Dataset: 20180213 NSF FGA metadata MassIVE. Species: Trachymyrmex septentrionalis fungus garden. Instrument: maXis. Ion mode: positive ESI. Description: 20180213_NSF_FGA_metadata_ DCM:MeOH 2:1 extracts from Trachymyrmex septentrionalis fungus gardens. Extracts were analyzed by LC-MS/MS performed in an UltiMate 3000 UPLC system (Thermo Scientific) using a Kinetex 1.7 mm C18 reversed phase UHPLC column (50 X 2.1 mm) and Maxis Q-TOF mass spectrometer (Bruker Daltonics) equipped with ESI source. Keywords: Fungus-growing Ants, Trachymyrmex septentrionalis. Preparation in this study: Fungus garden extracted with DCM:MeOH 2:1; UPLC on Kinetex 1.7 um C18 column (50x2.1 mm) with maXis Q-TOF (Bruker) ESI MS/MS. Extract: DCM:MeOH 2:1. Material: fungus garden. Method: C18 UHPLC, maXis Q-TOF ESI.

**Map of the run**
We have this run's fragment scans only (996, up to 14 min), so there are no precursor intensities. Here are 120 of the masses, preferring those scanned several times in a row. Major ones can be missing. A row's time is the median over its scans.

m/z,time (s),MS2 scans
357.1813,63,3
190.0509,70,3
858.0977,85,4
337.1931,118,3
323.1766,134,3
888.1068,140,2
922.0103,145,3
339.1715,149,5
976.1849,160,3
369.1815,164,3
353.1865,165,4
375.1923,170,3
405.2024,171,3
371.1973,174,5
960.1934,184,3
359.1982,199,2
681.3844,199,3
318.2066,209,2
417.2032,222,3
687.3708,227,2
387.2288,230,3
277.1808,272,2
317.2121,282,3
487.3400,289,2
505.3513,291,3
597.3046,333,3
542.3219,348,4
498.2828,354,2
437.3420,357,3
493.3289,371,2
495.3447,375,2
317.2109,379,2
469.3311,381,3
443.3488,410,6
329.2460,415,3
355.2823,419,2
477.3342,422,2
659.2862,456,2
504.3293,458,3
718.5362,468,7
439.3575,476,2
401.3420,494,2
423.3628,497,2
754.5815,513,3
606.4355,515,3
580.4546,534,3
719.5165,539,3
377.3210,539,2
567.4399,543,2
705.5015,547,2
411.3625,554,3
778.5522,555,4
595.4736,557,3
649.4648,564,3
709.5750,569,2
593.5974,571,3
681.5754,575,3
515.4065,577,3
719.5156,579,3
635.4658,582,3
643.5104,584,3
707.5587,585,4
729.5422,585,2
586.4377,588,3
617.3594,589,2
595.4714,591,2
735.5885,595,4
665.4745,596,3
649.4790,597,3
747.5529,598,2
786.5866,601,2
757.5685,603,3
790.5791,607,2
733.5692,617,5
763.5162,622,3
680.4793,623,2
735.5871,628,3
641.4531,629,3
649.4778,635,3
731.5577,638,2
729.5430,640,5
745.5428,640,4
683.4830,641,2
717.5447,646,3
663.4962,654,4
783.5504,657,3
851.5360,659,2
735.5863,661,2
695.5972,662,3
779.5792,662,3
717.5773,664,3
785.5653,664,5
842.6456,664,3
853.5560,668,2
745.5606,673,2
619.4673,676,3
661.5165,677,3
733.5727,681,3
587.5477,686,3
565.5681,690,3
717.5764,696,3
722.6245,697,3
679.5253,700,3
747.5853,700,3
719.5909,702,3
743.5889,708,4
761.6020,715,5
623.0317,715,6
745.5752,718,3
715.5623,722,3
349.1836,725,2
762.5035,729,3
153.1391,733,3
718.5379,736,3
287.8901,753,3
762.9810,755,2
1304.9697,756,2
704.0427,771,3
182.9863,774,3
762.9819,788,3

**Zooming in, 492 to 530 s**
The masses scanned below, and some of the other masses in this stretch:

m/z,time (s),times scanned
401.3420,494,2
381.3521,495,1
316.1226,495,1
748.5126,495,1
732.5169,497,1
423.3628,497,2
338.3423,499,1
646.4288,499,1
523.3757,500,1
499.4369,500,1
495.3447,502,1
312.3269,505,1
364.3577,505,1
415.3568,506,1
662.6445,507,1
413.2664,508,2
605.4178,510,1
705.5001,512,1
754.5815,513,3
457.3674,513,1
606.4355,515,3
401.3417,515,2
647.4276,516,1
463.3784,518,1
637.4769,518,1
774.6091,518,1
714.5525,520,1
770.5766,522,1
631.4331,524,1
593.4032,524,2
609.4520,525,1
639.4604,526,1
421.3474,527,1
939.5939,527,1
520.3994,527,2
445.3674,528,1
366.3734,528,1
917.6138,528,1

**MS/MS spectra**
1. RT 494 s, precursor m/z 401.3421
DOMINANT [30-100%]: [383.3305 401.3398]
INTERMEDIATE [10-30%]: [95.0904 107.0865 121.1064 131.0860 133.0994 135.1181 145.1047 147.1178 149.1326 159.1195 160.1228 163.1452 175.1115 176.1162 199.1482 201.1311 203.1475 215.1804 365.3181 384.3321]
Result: Neutral losses: H2O to 383.3305. Ion formula C27H45O2+; adduct and structure open.

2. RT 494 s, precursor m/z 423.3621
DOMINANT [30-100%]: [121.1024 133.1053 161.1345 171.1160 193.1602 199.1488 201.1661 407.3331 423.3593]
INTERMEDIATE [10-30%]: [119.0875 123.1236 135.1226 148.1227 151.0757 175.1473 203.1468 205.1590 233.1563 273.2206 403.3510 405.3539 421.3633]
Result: Neutral losses: H2O to 405.3539. Tentative composition C30H47O+. Some main peaks are unassigned, so the spectrum may be mixed.

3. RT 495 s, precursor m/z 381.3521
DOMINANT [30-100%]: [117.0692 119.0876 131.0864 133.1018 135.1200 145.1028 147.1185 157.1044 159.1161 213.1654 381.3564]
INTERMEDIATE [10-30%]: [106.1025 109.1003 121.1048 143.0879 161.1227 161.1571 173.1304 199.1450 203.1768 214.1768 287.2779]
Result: Small ions: 133.1018 C10H13+, 131.0864 C10H11+. No formula scored well. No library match.

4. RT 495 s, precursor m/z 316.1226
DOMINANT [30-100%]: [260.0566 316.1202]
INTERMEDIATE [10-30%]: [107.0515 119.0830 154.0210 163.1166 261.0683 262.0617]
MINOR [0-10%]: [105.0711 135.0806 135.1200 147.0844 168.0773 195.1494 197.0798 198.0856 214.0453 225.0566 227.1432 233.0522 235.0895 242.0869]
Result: Tentatively Bumetrizole, Cc1cc(-n2nc3ccc(Cl)cc3n2)c(O)c(C(C)(C)C)c1 (C17H18ClN3O, [M+H]+). (p = 0.57).
Possible structures for C17H18ClN3O [M+H]+ (probability):
- Bumetrizole, Cc1cc(-n2nc3ccc(Cl)cc3n2)c(O)c(C(C)(C)C)c1 0.57
- other 0.43

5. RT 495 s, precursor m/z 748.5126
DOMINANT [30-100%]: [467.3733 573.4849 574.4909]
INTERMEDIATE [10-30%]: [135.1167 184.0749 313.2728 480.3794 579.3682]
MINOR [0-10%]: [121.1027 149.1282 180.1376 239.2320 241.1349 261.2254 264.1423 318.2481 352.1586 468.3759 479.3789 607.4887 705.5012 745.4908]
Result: Tentative composition C39H75NO10P+. (p = 0.74)

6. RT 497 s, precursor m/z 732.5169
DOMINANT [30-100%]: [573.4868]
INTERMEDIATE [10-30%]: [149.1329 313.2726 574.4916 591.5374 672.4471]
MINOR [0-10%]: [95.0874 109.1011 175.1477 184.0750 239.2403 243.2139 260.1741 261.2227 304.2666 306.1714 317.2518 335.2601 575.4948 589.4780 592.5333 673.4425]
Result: Tentative composition C39H75NO9P+. (p = 0.61)

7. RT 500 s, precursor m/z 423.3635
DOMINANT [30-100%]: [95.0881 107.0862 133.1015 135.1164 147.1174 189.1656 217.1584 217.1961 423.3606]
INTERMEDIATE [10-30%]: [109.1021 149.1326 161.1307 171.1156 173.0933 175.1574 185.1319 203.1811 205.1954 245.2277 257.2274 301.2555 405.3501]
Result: Tentative composition C30H47O+. (p = 0.59)

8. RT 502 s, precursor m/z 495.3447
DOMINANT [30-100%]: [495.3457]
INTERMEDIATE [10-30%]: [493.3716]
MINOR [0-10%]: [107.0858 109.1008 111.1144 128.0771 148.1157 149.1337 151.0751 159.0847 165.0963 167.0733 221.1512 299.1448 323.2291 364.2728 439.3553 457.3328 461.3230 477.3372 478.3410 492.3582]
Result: Small ions: 109.1008 C8H13+, 107.0858 C8H11+. No formula scored well. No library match.

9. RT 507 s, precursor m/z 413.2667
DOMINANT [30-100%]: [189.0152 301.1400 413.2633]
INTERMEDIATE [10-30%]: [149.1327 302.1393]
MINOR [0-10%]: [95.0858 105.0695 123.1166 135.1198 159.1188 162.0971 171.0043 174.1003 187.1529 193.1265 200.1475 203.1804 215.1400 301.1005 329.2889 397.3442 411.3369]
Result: [M+Na]+ of C24H38O4; a weak lead is Dioctyl Phthalate, CCCCCCCCOC(=O)c1ccccc1C(=O)OCCCCCCCC or something close to it. (p = 0.56)

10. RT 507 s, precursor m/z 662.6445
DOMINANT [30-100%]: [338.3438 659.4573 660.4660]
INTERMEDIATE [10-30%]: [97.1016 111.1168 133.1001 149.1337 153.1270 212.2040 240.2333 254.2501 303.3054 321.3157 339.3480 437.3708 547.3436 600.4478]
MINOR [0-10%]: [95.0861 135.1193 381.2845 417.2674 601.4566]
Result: Small ions: 111.1168 C8H15+, 97.1016 C7H13+, 95.0861 C7H11+. No formula scored well. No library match.

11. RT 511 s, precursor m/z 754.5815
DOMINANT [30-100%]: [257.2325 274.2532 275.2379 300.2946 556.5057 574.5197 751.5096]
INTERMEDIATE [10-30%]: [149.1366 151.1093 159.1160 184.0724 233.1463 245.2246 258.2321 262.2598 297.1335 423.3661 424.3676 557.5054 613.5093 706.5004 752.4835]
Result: Neutral losses: C6H12O6 to 574.5197. Tentative composition C43H80NO9+. (p = 0.81)

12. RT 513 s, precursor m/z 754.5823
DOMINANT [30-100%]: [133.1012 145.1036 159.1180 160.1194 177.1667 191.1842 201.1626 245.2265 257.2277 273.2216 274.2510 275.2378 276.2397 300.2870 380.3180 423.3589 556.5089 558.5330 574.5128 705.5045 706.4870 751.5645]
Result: Tentative composition C43H80NO9+. (p = 0.64)

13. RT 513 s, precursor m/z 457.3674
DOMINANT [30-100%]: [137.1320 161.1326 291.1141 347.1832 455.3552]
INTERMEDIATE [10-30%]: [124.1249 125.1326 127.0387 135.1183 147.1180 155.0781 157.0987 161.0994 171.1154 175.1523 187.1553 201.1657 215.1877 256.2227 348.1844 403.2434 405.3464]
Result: Tentative composition C30H49O3+. Some main peaks are unassigned, so the spectrum may be mixed.

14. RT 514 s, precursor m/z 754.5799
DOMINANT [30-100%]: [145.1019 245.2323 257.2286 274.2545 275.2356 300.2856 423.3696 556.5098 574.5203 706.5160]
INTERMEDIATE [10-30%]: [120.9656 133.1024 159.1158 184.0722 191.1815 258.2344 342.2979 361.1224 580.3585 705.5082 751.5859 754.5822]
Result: Neutral losses: C6H12O6 to 574.5203. Tentative composition C43H80NO9+. (p = 0.80)

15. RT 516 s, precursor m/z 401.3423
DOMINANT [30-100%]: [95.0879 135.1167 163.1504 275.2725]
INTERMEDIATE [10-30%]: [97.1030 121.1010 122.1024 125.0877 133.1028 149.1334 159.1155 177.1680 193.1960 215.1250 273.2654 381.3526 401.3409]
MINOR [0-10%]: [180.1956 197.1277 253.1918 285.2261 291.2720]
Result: Tentative composition C27H45O2+. (p = 0.79)

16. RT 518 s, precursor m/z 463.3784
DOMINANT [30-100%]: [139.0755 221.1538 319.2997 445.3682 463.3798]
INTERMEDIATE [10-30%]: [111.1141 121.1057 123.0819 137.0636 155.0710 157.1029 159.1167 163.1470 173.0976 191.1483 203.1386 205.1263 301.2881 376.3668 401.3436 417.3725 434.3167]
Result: Neutral losses: H2O to 445.3682, CH2O2 to 417.3725. Tentative composition C29H51O4+. (p = 0.83)

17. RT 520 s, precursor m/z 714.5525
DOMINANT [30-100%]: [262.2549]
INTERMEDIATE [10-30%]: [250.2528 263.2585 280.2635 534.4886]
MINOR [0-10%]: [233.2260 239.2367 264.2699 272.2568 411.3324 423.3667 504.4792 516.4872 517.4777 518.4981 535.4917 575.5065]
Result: Neutral losses: C6H12O6 to 534.4886. Ion formula C40H76NO9+; adduct and structure open.

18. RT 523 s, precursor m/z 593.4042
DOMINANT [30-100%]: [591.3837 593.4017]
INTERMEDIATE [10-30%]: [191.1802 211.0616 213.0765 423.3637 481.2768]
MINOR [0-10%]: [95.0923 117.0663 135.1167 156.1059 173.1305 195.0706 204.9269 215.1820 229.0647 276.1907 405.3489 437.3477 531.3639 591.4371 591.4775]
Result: Tentative composition C32H58NaO8+. This scan alone may not settle the call.

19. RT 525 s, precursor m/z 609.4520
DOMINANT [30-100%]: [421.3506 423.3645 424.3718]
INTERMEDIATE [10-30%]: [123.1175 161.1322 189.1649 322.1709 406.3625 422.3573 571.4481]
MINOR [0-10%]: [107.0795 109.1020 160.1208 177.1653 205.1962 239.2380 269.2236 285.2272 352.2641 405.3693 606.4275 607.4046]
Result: Tentative composition C39H61O5+. (p = 0.57)

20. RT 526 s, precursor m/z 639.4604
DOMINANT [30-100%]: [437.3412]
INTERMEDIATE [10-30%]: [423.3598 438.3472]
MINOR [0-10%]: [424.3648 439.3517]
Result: Tentative composition C40H63O6+. (p = 0.69).
Possible structures for C40H62O6 [M+H]+ (probability):
- CC(C)C1=C2C3CCC4C5(C)CCC(OC(=O)CC(C)(C)C(=O)OC(C)(C)C)C(C)(C)C5CCC4(C)C3(C)CCC2(C=O)CC1=O 0.13
- other 0.87

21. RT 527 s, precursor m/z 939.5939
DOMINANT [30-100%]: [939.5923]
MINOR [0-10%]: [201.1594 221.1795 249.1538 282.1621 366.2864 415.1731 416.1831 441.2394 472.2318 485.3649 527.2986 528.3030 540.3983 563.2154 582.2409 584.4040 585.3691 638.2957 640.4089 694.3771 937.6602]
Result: Tentative composition C56H84NaO10+. This spectrum alone may not be enough to confirm it. (p = 0.57).
Possible structures for C56H84O10 [M+Na]+ (probability):
- CC(C)(C)c1cc(CCC(=O)OCC(CO)(COC(=O)CCc2cc(C(C)(C)C)c(O)c(C(C)(C)C)c2)COC(=O)CCc2cc(C(C)(C)C)c(O)c(C(C)(C)C)c2)cc(C(C)(C)C)c1O 0.23
- COCC(COC(=O)CCc1cc(C(C)C)c(O)c(C(C)(C)C)c1)(COC(=O)CCc1cc(C(C)(C)C)c(O)c(C(C)(C)C)c1)COC(=O)CCc1cc(C(C)(C)C)c(O)c(C(C)(C)C)c1 0.04
- other 0.73

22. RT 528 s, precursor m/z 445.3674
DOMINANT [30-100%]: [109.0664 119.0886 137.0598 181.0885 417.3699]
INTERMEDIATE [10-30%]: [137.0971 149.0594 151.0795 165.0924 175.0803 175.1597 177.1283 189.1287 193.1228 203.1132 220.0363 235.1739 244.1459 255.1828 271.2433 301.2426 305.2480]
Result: Neutral losses: CO to 417.3699. Tentative composition C29H49O3+.

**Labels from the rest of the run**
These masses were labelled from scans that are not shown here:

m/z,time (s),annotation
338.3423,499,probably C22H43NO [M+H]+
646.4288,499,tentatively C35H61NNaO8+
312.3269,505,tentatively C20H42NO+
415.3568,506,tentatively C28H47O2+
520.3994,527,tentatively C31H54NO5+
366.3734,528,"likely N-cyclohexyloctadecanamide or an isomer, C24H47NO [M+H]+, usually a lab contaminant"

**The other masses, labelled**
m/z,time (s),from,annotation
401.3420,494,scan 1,probably C27H45O2+
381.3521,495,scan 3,unlabelled
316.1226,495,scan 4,"tentatively Bumetrizole, C17H18ClN3O [M+H]+, usually a lab contaminant"
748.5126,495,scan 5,tentatively C39H75NO10P+
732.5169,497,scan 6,tentatively C39H75NO9P+
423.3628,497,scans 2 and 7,tentatively C30H47O+ (the spectrum may be mixed)
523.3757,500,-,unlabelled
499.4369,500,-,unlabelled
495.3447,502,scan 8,unlabelled
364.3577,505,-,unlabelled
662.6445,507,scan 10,unlabelled
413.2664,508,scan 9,"tentatively Dioctyl Phthalate or an isomer, C24H38O4 [M+Na]+, usually a lab contaminant"
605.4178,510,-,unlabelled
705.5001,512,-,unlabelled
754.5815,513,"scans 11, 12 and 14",tentatively C43H80NO9+
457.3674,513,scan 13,tentatively C30H49O3+ (the spectrum may be mixed)
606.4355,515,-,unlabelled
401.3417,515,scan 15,tentatively C27H45O2+
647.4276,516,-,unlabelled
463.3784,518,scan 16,tentatively C29H51O4+
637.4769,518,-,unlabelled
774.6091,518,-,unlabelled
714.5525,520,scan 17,probably C40H76NO9+
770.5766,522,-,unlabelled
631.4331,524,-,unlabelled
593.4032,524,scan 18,tentatively C32H58NaO8+
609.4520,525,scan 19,tentatively C39H61O5+
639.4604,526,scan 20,tentatively C40H63O6+
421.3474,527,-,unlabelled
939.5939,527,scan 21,tentatively C56H84NaO10+
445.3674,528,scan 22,tentatively C29H49O3+
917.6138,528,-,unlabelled